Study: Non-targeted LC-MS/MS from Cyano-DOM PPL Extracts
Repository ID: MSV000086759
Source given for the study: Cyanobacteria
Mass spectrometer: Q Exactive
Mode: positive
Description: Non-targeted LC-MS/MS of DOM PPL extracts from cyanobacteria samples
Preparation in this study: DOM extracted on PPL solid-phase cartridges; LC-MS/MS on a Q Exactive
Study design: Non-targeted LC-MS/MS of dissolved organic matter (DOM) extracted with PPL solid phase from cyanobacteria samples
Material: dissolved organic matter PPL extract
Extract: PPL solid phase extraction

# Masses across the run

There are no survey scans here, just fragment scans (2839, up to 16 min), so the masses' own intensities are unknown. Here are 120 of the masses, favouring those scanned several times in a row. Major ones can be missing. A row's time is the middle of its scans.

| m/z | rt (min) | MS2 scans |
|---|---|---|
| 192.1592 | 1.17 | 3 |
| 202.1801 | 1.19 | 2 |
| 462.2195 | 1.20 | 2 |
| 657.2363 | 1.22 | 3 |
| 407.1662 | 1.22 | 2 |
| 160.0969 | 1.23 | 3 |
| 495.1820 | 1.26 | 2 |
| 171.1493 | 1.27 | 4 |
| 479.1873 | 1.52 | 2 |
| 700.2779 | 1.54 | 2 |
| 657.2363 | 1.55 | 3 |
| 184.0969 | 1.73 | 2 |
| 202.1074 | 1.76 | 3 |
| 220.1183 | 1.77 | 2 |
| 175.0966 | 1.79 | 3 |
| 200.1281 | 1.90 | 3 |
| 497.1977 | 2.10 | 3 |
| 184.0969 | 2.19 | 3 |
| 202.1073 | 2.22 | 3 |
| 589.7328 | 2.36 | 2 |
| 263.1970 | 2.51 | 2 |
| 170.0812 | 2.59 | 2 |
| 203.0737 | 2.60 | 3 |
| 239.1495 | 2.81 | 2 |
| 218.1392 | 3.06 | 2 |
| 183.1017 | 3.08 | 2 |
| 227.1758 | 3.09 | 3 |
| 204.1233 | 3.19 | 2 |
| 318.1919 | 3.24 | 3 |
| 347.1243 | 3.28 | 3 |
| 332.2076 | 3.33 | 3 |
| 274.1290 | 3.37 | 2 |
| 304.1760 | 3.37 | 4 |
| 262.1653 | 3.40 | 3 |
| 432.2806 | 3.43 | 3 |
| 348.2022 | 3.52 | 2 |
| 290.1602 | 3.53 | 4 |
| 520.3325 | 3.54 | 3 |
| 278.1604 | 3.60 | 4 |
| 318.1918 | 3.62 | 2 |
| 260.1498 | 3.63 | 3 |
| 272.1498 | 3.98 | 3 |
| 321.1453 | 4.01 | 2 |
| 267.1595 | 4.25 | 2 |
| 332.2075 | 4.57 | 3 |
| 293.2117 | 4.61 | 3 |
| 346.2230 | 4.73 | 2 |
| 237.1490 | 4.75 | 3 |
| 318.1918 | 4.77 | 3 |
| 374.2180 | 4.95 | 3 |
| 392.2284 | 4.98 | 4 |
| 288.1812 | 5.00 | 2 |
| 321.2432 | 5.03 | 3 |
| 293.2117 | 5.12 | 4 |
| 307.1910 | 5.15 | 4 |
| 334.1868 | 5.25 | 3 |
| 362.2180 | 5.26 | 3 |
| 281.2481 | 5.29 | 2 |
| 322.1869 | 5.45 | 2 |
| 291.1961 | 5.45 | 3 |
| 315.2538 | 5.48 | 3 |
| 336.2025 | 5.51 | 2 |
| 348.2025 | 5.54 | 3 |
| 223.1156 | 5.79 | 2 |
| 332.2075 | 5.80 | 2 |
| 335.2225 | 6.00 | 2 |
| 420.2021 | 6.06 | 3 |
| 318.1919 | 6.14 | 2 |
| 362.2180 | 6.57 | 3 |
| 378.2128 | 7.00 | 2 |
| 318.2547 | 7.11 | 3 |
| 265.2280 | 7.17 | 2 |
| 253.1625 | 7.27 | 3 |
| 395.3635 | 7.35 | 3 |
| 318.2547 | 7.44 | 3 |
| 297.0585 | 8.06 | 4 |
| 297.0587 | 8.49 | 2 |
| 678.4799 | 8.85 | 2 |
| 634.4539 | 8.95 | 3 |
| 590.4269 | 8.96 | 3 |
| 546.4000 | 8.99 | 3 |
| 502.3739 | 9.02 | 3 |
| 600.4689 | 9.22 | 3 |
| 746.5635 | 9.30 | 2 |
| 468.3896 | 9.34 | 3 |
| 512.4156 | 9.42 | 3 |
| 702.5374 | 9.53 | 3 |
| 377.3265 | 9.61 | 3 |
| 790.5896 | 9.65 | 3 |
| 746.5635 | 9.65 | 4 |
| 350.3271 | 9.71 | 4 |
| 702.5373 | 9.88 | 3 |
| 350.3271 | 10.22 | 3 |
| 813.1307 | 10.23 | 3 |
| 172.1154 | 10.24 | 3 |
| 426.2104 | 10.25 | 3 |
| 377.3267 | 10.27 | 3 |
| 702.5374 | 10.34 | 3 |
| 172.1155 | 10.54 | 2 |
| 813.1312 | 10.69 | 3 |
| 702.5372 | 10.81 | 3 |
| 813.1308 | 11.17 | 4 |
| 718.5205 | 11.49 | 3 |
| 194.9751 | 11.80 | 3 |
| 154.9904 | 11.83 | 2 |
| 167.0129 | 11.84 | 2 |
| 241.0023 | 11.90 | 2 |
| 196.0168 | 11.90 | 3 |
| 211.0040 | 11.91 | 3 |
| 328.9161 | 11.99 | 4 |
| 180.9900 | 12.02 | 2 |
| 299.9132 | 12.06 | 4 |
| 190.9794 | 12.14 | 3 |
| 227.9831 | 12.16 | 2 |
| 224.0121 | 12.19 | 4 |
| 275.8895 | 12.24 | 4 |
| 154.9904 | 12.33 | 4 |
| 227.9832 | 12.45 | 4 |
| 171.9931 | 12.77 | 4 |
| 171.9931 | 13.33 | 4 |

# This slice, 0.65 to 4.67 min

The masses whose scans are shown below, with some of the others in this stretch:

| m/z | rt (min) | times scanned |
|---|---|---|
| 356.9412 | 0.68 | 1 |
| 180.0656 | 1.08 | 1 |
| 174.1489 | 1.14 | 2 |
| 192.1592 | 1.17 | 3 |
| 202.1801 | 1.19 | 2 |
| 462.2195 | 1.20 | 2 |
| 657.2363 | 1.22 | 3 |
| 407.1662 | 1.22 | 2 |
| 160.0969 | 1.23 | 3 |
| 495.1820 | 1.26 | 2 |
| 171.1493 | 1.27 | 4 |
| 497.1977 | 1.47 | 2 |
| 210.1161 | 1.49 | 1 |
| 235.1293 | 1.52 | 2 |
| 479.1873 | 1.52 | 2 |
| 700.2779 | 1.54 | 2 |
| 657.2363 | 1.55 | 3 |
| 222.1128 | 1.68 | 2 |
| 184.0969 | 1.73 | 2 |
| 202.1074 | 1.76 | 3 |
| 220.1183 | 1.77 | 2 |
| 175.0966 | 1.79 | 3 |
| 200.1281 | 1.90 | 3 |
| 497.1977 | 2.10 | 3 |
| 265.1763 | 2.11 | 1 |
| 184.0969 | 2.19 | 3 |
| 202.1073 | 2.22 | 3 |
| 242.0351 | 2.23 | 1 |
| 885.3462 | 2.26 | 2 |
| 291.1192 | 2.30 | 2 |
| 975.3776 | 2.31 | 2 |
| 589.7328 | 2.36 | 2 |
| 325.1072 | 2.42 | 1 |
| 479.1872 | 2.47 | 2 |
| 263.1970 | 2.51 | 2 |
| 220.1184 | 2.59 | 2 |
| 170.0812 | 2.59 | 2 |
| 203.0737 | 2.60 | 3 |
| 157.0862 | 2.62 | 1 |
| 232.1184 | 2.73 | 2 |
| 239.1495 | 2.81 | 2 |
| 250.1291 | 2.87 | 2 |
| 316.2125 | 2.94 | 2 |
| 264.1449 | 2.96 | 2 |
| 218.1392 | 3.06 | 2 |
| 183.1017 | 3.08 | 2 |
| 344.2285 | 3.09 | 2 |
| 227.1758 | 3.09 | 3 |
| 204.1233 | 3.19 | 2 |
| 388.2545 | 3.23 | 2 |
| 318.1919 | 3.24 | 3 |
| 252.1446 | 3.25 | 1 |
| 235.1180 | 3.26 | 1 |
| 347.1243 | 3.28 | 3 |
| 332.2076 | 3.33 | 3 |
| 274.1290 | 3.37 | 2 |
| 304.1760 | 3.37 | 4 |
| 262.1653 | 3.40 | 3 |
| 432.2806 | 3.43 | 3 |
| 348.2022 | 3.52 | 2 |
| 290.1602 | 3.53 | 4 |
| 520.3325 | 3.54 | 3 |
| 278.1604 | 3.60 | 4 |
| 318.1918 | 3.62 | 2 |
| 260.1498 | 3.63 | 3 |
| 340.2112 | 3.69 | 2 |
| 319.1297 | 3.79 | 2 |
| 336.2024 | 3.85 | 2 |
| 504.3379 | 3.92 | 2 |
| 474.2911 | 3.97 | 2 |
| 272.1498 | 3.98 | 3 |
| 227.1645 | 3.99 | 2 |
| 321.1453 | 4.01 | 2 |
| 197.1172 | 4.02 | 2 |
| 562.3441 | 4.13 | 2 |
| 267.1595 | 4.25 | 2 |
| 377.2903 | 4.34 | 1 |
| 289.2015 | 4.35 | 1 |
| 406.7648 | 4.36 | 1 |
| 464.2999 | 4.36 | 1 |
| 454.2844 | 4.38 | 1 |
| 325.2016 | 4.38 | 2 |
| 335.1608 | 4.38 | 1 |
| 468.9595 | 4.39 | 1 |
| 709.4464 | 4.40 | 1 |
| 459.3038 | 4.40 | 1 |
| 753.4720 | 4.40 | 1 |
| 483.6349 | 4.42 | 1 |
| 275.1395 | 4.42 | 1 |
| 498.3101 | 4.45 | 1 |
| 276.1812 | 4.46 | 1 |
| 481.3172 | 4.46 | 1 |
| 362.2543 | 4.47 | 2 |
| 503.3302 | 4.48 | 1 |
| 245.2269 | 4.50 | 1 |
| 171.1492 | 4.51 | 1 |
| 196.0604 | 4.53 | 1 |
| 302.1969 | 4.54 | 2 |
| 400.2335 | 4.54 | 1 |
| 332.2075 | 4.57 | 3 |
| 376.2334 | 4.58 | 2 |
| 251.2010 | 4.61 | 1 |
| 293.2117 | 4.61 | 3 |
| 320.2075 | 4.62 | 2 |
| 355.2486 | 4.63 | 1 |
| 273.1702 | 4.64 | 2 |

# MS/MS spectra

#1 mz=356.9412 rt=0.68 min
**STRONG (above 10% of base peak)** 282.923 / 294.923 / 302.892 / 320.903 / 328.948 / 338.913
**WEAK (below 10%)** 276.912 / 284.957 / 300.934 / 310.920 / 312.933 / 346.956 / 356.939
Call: Reads as inorganic or metal-containing ion.

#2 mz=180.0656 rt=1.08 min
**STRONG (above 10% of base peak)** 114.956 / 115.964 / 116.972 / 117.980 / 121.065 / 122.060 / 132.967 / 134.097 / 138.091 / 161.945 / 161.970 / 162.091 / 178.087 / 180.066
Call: Best ion formula, uncertain: C9H10NO3+. This ion alone may not settle the call.

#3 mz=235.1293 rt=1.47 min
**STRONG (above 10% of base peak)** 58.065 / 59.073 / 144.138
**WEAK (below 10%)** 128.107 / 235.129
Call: Candidate ion formulas, none certain: C9H19N2O5+, score 0.61. Top candidate: [M+H]+ of C9H18N2O5. Assuming C9H19N2O5+: assigned product ions: 144.138 C8H18NO+, 128.107 C7H14NO+, 58.065 C3H8N+. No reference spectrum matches.

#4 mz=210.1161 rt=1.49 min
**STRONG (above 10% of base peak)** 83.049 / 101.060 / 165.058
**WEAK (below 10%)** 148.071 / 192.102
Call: Precursor loses C2H7N to 165.058. Candidate ion formulas, none certain: C8H20NO3S+, score 0.81. Top candidate: [M+H]+ of C8H19NO3S. Assuming C8H20NO3S+: assigned product ions: 165.058 C6H13O3S+, 101.060 C5H9O2+, 83.049 C5H7O+. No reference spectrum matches.

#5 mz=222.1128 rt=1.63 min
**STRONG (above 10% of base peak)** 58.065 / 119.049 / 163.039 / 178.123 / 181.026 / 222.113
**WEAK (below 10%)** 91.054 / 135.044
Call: Composition C12H16NO3+; not identified further.
Assigned peaks: m/z 222.113 C12H16NO3+ (precursor); m/z 178.123 C11H16NO+ loss of CO2; m/z 163.039 C9H7O3+ loss of C3H9N; m/z 135.044 C8H7O2+ loss of C4H9NO; m/z 119.049 C8H7O+ loss of C4H9NO2; m/z 91.054 C7H7+ loss of C5H9NO3; m/z 58.065 C3H8N+ loss of C9H8O3

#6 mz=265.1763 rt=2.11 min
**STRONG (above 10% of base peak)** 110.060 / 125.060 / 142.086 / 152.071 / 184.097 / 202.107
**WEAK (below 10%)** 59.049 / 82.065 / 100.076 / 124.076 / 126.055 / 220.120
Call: Best ion formula, uncertain: C11H25N2O5+.
Assigned peaks: m/z 202.107 C9H16NO4+; m/z 184.097 C9H14NO3+; m/z 152.071 C8H10NO2+; m/z 142.086 C7H12NO2+; m/z 126.055 C6H8NO2+; m/z 125.060 C7H9O2+; m/z 124.076 C7H10NO+; m/z 110.060 C6H8NO+; m/z 100.076 C5H10NO+ loss of C6H15NO4; m/z 82.065 C5H8N+; m/z 59.049 C3H7O+

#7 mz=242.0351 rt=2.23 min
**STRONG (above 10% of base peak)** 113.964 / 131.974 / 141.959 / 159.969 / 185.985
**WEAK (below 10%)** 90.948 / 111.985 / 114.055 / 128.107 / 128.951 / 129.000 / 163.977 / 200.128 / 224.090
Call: Reads as inorganic or metal-containing ion.

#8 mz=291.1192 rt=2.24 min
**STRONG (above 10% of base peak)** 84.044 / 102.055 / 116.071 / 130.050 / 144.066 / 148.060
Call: [M+H]+ of C11H18N2O7; a weak lead is CC(O)C(=O)NC(C)C(=O)NC(CCC(=O)O)C(=O)O or something close to it. Class: Carboxylic acids and derivatives.
Assigned peaks: m/z 148.060 C5H10NO4+ loss of C6H9NO3; m/z 144.066 C6H10NO3+ loss of C5H9NO4; m/z 130.050 C5H8NO3+ loss of C6H11NO4; m/z 116.071 C5H10NO2+ loss of C6H9NO5; m/z 102.055 C4H8NO2+ loss of C7H11NO5; m/z 84.044 C4H6NO+

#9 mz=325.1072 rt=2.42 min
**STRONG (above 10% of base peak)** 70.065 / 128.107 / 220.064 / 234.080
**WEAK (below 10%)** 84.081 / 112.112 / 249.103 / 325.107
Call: Low-mass fragments fit 112.112 C7H14N+, 70.065 C4H8N+. Candidate ion formulas, none certain: C11H21N2O7S+, score 0.15. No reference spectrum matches.

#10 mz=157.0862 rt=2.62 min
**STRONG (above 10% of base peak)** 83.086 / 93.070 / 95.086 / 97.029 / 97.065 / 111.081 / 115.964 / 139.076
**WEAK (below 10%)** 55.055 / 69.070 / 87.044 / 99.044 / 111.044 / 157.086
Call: Composition C8H13O3+; not identified further. This scan alone may not settle the call.
Assigned peaks: m/z 157.086 C8H13O3+ (precursor); m/z 139.076 C8H11O2+ loss of H2O; m/z 111.081 C7H11O+ loss of CH2O2; m/z 111.044 C6H7O2+ loss of C2H6O; m/z 99.044 C5H7O2+ loss of C3H6O; m/z 97.065 C6H9O+ loss of C2H4O2; m/z 97.029 C5H5O2+ loss of C3H8O; m/z 95.086 C7H11+ loss of CH2O3; m/z 93.070 C7H9+ loss of CH2O2 + H2O; m/z 87.044 C4H7O2+ loss of C4H6O; m/z 83.086 C6H11+ loss of C2H2O3; m/z 69.070 C5H9+ loss of C3H4O3; m/z 55.055 C4H7+ loss of C4H6O3

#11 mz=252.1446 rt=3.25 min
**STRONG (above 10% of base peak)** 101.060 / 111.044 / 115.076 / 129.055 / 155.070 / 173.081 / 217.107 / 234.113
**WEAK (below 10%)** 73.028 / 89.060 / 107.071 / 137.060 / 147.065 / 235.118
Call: [M+NH4]+ of C10H18O6; best candidate, uncertain: 6-[2-(2-hydroxyethoxy)ethoxy]-6-oxohexanoic acid, O=C(O)CCCCC(=O)OCCOCCO.
Possible structures for C10H18O6 [M+NH4]+ (probability): 6-[2-(2-hydroxyethoxy)ethoxy]-6-oxohexanoic acid, O=C(O)CCCCC(=O)OCCOCCO (0.62); bis(2-hydroxyethyl) hexanedioate, O=C(CCCCC(=O)OCCO)OCCO (0.15); none of these (0.23)
Assigned peaks: m/z 217.107 C10H17O5+ loss of H2O + NH3; m/z 173.081 C8H13O4+; m/z 155.070 C8H11O3+; m/z 147.065 C6H11O4+ loss of C4H11NO2; m/z 137.060 C8H9O2+; m/z 129.055 C6H9O3+; m/z 115.076 C6H11O2+ loss of C4H11NO4; m/z 111.044 C6H7O2+; m/z 107.071 C4H11O3+ loss of C6H11NO3; m/z 101.060 C5H9O2+ loss of C5H13NO4; m/z 89.060 C4H9O2+ loss of C6H13NO4; m/z 73.028 C3H5O2+ loss of C7H17NO4

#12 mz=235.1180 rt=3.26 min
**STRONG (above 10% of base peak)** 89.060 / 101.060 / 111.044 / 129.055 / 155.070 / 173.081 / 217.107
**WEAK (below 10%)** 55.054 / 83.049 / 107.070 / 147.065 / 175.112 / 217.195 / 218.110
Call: Comes out with scan 11, and the two masses fit one molecule, C10H18O6, as [M+NH4]+ there and [M+H]+ here. [M+H]+ of C10H18O6; best candidate, uncertain: 6-[2-(2-hydroxyethoxy)ethoxy]-6-oxohexanoic acid, O=C(O)CCCCC(=O)OCCOCCO. Class: Hydroxy acids and derivatives.
Possible structures for C10H18O6 [M+H]+ (probability): 6-[2-(2-hydroxyethoxy)ethoxy]-6-oxohexanoic acid, O=C(O)CCCCC(=O)OCCOCCO (0.51); bis(2-hydroxyethyl) hexanedioate, O=C(CCCCC(=O)OCCO)OCCO (0.18); none of these (0.31)
Assigned peaks: m/z 217.107 C10H17O5+ loss of H2O; m/z 173.081 C8H13O4+ loss of C2H6O2; m/z 155.070 C8H11O3+; m/z 147.065 C6H11O4+ loss of C4H8O2; m/z 129.055 C6H9O3+ loss of C4H10O3; m/z 111.044 C6H7O2+; m/z 107.070 C4H11O3+ loss of C6H8O3; m/z 101.060 C5H9O2+ loss of C5H10O4; m/z 89.060 C4H9O2+ loss of C6H10O4; m/z 83.049 C5H7O+ loss of C5H12O5; m/z 55.054 C4H7+ loss of C6H12O6

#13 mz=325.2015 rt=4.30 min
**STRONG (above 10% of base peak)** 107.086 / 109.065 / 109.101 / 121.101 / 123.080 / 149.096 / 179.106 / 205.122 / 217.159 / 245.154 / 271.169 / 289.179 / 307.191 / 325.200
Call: Composition C18H29O5+; not identified further.
Assigned peaks: m/z 325.200 C18H29O5+ (precursor); m/z 307.191 C18H27O4+ loss of H2O; m/z 289.179 C18H25O3+ loss of 2 H2O; m/z 271.169 C18H23O2+ loss of 3 H2O; m/z 245.154 C16H21O2+; m/z 217.159 C15H21O+ loss of C3H8O4; m/z 205.122 C13H17O2+ loss of C5H12O3; m/z 179.106 C11H15O2+ loss of C7H14O3; m/z 149.096 C10H13O+ loss of C8H16O4; m/z 123.080 C8H11O+; m/z 121.101 C9H13+; m/z 109.101 C8H13+; m/z 109.065 C7H9O+; m/z 107.086 C8H11+

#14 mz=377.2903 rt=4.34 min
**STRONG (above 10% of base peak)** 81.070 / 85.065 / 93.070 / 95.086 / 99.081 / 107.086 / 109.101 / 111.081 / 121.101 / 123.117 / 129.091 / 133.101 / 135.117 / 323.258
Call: Likely formula C20H40O6 ([M+H]+, ion C20H41O6+).
Assigned peaks: m/z 323.258 C20H35O3+ loss of 3 H2O; m/z 135.117 C10H15+; m/z 133.101 C10H13+; m/z 129.091 C7H13O2+; m/z 123.117 C9H15+; m/z 121.101 C9H13+; m/z 111.081 C7H11O+; m/z 109.101 C8H13+; m/z 107.086 C8H11+; m/z 99.081 C6H11O+; m/z 95.086 C7H11+; m/z 93.070 C7H9+; m/z 85.065 C5H9O+; m/z 81.070 C6H9+

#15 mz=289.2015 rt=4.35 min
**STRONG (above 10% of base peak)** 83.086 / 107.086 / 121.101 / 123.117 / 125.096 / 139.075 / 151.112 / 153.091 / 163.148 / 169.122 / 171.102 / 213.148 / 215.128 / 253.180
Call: Likely formula C15H28O5 ([M+H]+, ion C15H29O5+).
Assigned peaks: m/z 253.180 C15H25O3+ loss of 2 H2O; m/z 215.128 C11H19O4+ loss of C4H10O; m/z 213.148 C12H21O3+ loss of C3H8O2; m/z 171.102 C9H15O3+ loss of C6H14O2; m/z 169.122 C10H17O2+ loss of C5H12O3; m/z 163.148 C12H19+; m/z 153.091 C9H13O2+; m/z 151.112 C10H15O+; m/z 139.075 C8H11O2+; m/z 125.096 C8H13O+ loss of C7H16O4; m/z 123.117 C9H15+ loss of C6H14O5; m/z 121.101 C9H13+; m/z 107.086 C8H11+; m/z 83.086 C6H11+

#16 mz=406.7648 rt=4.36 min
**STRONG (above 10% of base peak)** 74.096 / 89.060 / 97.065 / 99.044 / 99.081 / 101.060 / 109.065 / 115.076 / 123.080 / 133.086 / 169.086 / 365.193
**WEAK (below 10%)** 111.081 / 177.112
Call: Low-mass fragments fit 89.060 C4H9O2+, 74.096 C4H12N+. No confident formula. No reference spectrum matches.

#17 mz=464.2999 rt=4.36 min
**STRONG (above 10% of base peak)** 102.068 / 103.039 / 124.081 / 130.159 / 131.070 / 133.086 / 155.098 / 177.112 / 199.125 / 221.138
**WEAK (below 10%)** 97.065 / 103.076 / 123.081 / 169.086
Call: Low-mass fragments fit 130.159 C8H20N+, 103.039 C4H7O3+. No confident formula. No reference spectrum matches.

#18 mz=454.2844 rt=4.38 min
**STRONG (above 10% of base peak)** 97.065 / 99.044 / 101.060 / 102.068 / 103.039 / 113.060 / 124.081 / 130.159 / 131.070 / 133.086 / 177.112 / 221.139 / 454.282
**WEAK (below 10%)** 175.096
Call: Low-mass fragments fit 130.159 C8H20N+, 103.039 C4H7O3+. No confident formula. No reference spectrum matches.

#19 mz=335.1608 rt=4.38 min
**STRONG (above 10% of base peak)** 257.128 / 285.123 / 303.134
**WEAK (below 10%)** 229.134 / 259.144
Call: Likely formula C17H22N2O5 ([M+H]+, ion C17H23N2O5+).
Assigned peaks: m/z 303.134 C16H19N2O4+ loss of CH4O; m/z 285.123 C16H17N2O3+; m/z 259.144 C15H19N2O2+ loss of C2H4O3; m/z 257.128 C15H17N2O2+ loss of C2H6O3; m/z 229.134 C14H17N2O+ loss of C3H6O4

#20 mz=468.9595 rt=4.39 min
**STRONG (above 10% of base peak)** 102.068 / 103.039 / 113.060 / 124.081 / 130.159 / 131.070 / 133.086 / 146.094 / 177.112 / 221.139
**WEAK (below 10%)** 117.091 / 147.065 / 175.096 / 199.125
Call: Low-mass fragments fit 130.159 C8H20N+, 103.039 C4H7O3+. No confident formula. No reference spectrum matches.

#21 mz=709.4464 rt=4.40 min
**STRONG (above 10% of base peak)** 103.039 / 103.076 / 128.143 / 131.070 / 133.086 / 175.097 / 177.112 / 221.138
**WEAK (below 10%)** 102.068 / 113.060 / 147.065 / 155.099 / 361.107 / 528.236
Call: Low-mass fragments fit 128.143 C8H18N+, 103.039 C4H7O3+. No confident formula. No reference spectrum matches.

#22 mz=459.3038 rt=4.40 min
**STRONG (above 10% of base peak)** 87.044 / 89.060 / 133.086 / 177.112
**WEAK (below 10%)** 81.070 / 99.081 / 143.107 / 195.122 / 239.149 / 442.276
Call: Low-mass fragments fit 89.060 C4H9O2+, 87.044 C4H7O2+. No confident formula. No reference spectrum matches.

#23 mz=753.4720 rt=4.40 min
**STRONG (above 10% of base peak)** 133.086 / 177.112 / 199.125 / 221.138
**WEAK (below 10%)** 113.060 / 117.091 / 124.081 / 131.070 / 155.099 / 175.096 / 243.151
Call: Candidate ion formulas, none certain: C41H70O10P+, score 0.46. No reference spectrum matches.

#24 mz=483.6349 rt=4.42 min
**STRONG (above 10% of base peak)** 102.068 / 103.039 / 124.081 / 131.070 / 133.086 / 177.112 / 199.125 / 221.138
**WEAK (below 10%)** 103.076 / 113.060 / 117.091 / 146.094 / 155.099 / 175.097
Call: Low-mass fragments fit 103.039 C4H7O3+. No confident formula. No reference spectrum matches.

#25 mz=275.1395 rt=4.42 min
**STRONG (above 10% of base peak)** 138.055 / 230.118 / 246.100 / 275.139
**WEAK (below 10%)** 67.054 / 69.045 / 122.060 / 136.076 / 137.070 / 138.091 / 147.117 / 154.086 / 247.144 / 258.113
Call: Likely formula C15H18N2O3 ([M+H]+, ion C15H19N2O3+).
Assigned peaks: m/z 275.139 C15H19N2O3+ (precursor); m/z 258.113 C15H16NO3+ loss of NH3; m/z 247.144 C14H19N2O2+ loss of CO; m/z 246.100 C13H14N2O3+•; m/z 230.118 C14H16NO2+ loss of CH3NO; m/z 154.086 C8H12NO2+ loss of C7H7NO; m/z 147.117 C11H15+ loss of C4H4N2O3; m/z 138.091 C8H12NO+ loss of C7H7NO2; m/z 138.055 C7H8NO2+ loss of C8H11NO; m/z 137.070 C7H9N2O+ loss of C8H10O2; m/z 136.076 C8H10NO+ loss of C7H9NO2; m/z 122.060 C7H8NO+ loss of C8H11NO2; m/z 69.045 C3H5N2+; m/z 67.054 C5H7+

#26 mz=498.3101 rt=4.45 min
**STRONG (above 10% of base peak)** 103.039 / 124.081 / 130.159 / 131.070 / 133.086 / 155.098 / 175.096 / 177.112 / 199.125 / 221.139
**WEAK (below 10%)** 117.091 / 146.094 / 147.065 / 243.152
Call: Low-mass fragments fit 130.159 C8H20N+, 103.039 C4H7O3+. No confident formula. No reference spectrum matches.

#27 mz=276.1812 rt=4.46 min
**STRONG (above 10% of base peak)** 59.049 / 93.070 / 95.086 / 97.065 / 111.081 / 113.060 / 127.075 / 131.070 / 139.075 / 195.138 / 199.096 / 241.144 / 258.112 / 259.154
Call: Composition C13H26NO5+; not identified further.
Assigned peaks: m/z 259.154 C13H23O5+ loss of NH3; m/z 241.144 C13H21O4+ loss of H2O + NH3; m/z 199.096 C10H15O4+; m/z 195.138 C12H19O2+; m/z 139.075 C8H11O2+; m/z 131.070 C6H11O3+ loss of C7H15NO2; m/z 127.075 C7H11O2+ loss of C6H15NO3; m/z 113.060 C6H9O2+ loss of C7H17NO3; m/z 111.081 C7H11O+ loss of C6H15NO4; m/z 97.065 C6H9O+ loss of C7H17NO4; m/z 95.086 C7H11+ loss of C6H15NO5; m/z 93.070 C7H9+; m/z 59.049 C3H7O+

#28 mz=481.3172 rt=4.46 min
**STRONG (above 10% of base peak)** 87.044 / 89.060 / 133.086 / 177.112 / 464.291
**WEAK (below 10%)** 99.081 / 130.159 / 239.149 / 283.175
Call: Precursor loses NH3 to 464.291. Low-mass fragments fit 130.159 C8H20N+, 89.060 C4H9O2+, 87.044 C4H7O2+. No confident formula. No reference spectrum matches.

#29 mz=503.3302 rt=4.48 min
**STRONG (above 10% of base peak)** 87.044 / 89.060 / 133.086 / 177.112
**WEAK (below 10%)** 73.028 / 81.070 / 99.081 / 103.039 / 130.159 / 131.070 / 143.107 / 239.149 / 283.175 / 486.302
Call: Low-mass fragments fit 130.159 C8H20N+, 103.039 C4H7O3+, 89.060 C4H9O2+, 87.044 C4H7O2+. Candidate ion formulas, none certain: C25H47N2O8+, score 0.21. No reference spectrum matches.

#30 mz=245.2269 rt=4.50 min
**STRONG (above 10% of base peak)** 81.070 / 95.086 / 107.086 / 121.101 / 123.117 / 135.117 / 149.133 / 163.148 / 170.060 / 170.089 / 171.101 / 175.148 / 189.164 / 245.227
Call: Composition C18H29+; not identified further.
Assigned peaks: m/z 245.227 C18H29+ (precursor); m/z 189.164 C14H21+ loss of C4H8; m/z 175.148 C13H19+ loss of C5H10; m/z 163.148 C12H19+ loss of C6H10; m/z 149.133 C11H17+ loss of C7H12; m/z 135.117 C10H15+ loss of C8H14; m/z 123.117 C9H15+ loss of C9H14; m/z 121.101 C9H13+ loss of C9H16; m/z 107.086 C8H11+ loss of C10H18; m/z 95.086 C7H11+ loss of C11H18; m/z 81.070 C6H9+ loss of C12H20

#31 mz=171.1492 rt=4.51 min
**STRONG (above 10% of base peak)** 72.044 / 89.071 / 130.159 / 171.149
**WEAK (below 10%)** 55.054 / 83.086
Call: [M+H]+ of C9H18N2O; best candidate, uncertain: 3-Cyclohexyl-1,1-dimethylurea, CN(C)C(=O)NC1CCCCC1.
Possible structures for C9H18N2O [M+H]+ (probability): 3-Cyclohexyl-1,1-dimethylurea, CN(C)C(=O)NC1CCCCC1 (0.54); none of these (0.46)
Assigned peaks: m/z 171.149 C9H19N2O+ (precursor); m/z 89.071 C3H9N2O+ loss of C6H10; m/z 83.086 C6H11+ loss of C3H8N2O; m/z 72.044 C3H6NO+ loss of C6H13N; m/z 55.054 C4H7+ loss of C5H12N2O

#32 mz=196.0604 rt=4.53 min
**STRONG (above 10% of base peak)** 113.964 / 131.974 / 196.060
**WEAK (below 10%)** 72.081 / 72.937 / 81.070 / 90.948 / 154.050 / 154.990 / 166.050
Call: Precursor loses C2H2O to 154.050. No confident formula. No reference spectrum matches.

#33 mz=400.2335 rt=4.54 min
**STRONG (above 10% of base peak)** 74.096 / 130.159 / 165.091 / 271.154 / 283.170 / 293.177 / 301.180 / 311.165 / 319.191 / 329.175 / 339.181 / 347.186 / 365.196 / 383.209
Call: Composition C20H34NO7+; not identified further.
Assigned peaks: m/z 383.209 C20H31O7+ loss of NH3; m/z 365.196 C20H29O6+ loss of H2O + NH3; m/z 347.186 C20H27O5+ loss of 2 H2O + NH3; m/z 339.181 C18H27O6+ loss of C2H7NO; m/z 329.175 C20H25O4+; m/z 319.191 C19H27O4+; m/z 311.165 C20H23O3+; m/z 301.180 C19H25O3+; m/z 293.177 C17H25O4+ loss of C3H9NO3; m/z 283.170 C19H23O2+; m/z 271.154 C14H23O5+ loss of C6H11NO2; m/z 165.091 C10H13O2+

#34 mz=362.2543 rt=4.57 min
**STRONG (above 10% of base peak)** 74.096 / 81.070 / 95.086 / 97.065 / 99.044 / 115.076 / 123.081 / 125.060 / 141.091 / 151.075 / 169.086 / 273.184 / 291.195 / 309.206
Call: Composition C18H36NO6+; not identified further.
Assigned peaks: m/z 309.206 C18H29O4+ loss of 2 H2O + NH3; m/z 291.195 C18H27O3+; m/z 273.184 C18H25O2+; m/z 169.086 C9H13O3+; m/z 151.075 C9H11O2+; m/z 141.091 C8H13O2+; m/z 125.060 C7H9O2+; m/z 123.081 C8H11O+; m/z 115.076 C6H11O2+; m/z 99.044 C5H7O2+; m/z 97.065 C6H9O+; m/z 95.086 C7H11+; m/z 81.070 C6H9+

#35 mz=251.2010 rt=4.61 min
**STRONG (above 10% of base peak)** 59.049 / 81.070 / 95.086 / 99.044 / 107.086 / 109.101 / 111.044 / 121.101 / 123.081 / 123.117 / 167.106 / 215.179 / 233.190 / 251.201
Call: Composition C16H27O2+; not identified further. Class: Fatty Acyls.
Assigned peaks: m/z 251.201 C16H27O2+ (precursor); m/z 233.190 C16H25O+ loss of H2O; m/z 215.179 C16H23+ loss of 2 H2O; m/z 167.106 C10H15O2+ loss of C6H12; m/z 123.117 C9H15+ loss of C7H12O2; m/z 123.081 C8H11O+ loss of C8H16O; m/z 121.101 C9H13+ loss of C7H14O2; m/z 111.044 C6H7O2+ loss of C10H20; m/z 109.101 C8H13+ loss of C8H14O2; m/z 107.086 C8H11+ loss of C8H16O2; m/z 99.044 C5H7O2+ loss of C11H20; m/z 95.086 C7H11+ loss of C9H16O2; m/z 81.070 C6H9+ loss of C10H18O2; m/z 59.049 C3H7O+ loss of C13H20O

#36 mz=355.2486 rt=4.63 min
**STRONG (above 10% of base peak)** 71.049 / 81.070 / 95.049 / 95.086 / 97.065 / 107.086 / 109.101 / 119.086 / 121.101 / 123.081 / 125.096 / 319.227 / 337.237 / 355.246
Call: Composition C20H35O5+; not identified further.
Assigned peaks: m/z 355.246 C20H35O5+ (precursor); m/z 337.237 C20H33O4+ loss of H2O; m/z 319.227 C20H31O3+ loss of 2 H2O; m/z 125.096 C8H13O+; m/z 123.081 C8H11O+; m/z 121.101 C9H13+; m/z 119.086 C9H11+; m/z 109.101 C8H13+; m/z 107.086 C8H11+; m/z 97.065 C6H9O+; m/z 95.086 C7H11+; m/z 95.049 C6H7O+; m/z 81.070 C6H9+; m/z 71.049 C4H7O+

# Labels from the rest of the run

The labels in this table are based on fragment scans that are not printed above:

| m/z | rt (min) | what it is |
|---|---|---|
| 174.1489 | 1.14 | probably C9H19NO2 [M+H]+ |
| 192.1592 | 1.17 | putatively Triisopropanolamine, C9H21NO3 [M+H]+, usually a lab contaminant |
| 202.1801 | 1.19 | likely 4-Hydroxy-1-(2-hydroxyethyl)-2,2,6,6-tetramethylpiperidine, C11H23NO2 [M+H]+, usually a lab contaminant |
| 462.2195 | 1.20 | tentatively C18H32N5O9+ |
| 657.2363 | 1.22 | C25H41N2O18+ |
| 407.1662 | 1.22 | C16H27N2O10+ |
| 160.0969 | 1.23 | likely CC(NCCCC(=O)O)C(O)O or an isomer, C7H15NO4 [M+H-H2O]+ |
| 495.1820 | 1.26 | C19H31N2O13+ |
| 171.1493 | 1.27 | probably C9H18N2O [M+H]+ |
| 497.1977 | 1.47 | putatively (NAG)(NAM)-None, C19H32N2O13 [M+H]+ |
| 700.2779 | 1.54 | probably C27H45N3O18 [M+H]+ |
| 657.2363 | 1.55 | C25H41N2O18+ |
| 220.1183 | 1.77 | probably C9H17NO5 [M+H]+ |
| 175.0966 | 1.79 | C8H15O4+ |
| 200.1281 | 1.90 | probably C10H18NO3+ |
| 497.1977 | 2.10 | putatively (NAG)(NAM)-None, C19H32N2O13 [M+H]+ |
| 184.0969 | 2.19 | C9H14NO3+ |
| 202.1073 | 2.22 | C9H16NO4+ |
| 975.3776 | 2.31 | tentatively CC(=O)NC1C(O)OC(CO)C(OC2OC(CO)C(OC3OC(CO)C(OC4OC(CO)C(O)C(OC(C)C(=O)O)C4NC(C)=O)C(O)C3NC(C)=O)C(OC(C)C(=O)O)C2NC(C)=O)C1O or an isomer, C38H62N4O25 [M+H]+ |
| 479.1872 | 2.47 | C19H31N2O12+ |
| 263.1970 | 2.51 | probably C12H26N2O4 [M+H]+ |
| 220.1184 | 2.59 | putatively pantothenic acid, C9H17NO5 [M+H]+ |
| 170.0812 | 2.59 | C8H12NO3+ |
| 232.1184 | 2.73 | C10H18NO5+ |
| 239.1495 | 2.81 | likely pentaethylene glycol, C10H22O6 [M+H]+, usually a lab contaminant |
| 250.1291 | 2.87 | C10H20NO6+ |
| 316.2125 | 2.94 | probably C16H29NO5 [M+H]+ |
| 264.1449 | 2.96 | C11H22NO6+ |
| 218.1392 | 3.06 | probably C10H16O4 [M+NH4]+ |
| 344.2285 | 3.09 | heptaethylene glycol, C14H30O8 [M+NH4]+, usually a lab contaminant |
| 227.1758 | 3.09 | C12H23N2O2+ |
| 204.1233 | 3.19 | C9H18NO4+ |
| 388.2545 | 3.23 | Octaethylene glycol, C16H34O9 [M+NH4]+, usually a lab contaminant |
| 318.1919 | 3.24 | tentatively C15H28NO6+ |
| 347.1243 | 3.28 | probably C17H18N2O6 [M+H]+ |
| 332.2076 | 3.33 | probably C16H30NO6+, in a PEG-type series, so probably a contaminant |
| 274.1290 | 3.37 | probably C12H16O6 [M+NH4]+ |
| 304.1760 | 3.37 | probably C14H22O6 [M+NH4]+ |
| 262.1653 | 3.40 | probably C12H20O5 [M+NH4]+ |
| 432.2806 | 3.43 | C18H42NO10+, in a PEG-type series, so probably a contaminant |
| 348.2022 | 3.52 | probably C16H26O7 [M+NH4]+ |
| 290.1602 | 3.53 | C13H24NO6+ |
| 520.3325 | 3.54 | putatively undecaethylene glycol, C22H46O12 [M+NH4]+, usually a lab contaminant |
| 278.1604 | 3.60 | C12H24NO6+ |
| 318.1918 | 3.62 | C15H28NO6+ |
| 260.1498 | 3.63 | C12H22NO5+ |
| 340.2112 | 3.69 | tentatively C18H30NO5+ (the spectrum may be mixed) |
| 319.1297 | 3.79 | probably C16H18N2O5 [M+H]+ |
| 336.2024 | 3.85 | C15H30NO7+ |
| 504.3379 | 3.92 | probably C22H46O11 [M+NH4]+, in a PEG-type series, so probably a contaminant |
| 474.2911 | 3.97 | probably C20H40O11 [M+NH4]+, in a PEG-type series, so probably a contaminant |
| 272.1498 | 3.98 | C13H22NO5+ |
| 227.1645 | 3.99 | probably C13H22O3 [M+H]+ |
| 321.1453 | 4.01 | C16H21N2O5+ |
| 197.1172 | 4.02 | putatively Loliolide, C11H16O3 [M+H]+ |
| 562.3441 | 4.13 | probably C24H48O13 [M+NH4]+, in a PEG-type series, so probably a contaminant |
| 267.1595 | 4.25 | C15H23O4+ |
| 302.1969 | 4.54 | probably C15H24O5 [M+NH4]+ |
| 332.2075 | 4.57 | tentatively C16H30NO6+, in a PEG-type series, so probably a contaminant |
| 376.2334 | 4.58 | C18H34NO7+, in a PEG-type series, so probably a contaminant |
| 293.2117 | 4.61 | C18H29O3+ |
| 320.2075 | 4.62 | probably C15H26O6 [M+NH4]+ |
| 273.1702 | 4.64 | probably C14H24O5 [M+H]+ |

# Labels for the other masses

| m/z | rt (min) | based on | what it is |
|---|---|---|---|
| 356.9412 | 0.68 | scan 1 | probably an inorganic or metal-containing ion |
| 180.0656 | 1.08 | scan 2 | tentatively C9H10NO3+ |
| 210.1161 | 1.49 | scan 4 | unlabelled |
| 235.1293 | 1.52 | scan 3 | unlabelled |
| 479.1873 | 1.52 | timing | probably [M+H-H2O]+ of the molecule that gives 497.1977 (putatively (NAG)(NAM)-None) |
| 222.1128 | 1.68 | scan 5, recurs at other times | C12H16NO3+ (perhaps background, or a peak's tail) |
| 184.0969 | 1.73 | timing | probably [M+H-2H2O]+ of the molecule that gives 220.1183 (C9H17NO5) |
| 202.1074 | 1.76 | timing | probably [M+H-H2O]+ of the molecule that gives 220.1183 (C9H17NO5) |
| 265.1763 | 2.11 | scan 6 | tentatively C11H25N2O5+ |
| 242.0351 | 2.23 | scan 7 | probably an inorganic or metal-containing ion |
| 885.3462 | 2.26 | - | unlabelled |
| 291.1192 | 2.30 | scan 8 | tentatively CC(O)C(=O)NC(C)C(=O)NC(CCC(=O)O)C(=O)O or an isomer, C11H18N2O7 [M+H]+ |
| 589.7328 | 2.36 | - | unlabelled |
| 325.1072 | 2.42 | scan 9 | unlabelled |
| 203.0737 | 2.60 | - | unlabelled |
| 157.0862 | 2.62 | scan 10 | probably C8H13O3+ |
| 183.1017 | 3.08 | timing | probably [M+H-H2O]+ of the molecule that gives 218.1392 (C10H16O4) |
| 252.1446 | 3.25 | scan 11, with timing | probably [M+NH4]+ of the molecule that gives 235.1180 (C10H18O6), usually a lab contaminant |
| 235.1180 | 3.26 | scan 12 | tentatively 6-[2-(2-hydroxyethoxy)ethoxy]-6-oxohexanoic acid, C10H18O6 [M+H]+, usually a lab contaminant |
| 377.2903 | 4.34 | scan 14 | probably C20H40O6 [M+H]+ |
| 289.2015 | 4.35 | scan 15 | probably C15H28O5 [M+H]+ |
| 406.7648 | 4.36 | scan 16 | unlabelled |
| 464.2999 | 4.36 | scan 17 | unlabelled |
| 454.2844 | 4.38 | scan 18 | unlabelled |
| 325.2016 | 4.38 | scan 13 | C18H29O5+ |
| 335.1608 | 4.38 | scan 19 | probably C17H22N2O5 [M+H]+ |
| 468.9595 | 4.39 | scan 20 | unlabelled |
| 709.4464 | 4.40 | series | probably a PEG-type polymer or detergent, in a series 44.026 Da apart in neutral mass |
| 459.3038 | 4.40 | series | probably a PEG-type polymer or detergent, in a series 44.026 Da apart in neutral mass |
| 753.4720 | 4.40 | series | probably a PEG-type polymer or detergent, in a series 44.026 Da apart in neutral mass |
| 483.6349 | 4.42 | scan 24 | unlabelled |
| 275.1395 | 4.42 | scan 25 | probably C15H18N2O3 [M+H]+ |
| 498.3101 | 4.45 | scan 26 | unlabelled |
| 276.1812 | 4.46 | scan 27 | C13H26NO5+ |
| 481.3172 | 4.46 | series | probably a PEG-type polymer or detergent, in a series 44.026 Da apart in neutral mass |
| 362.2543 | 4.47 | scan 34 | C18H36NO6+ |
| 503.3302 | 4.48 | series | probably a PEG-type polymer or detergent, in a series 44.026 Da apart in neutral mass |
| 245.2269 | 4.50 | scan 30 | C18H29+ |
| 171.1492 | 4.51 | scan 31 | tentatively 3-Cyclohexyl-1,1-dimethylurea, C9H18N2O [M+H]+ |
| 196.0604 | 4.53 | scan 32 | unlabelled |
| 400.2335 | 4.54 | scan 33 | C20H34NO7+ |
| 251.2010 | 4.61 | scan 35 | C16H27O2+ |
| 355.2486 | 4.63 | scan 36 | C20H35O5+ |

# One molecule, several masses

- At 1.47 min, 2 masses probably come from one molecule, putatively (NAG)(NAM)-None (C19H32N2O13): 497.1977 [M+H]+ and 479.1873 [M+H-H2O]+.
- At 1.77 min, 3 masses probably come from one molecule, C9H17NO5: 220.1183 [M+H]+, 202.1074 [M+H-H2O]+ and 184.0969 [M+H-2H2O]+.
- At 3.06 min, 2 masses probably come from one molecule, C10H16O4: 218.1392 [M+NH4]+ and 183.1017 [M+H-H2O]+.
- At 3.26 min, 2 masses probably come from one molecule, tentatively 6-[2-(2-hydroxyethoxy)ethoxy]-6-oxohexanoic acid (C10H18O6), usually a lab contaminant: 235.1180 [M+H]+ and 252.1446 [M+NH4]+.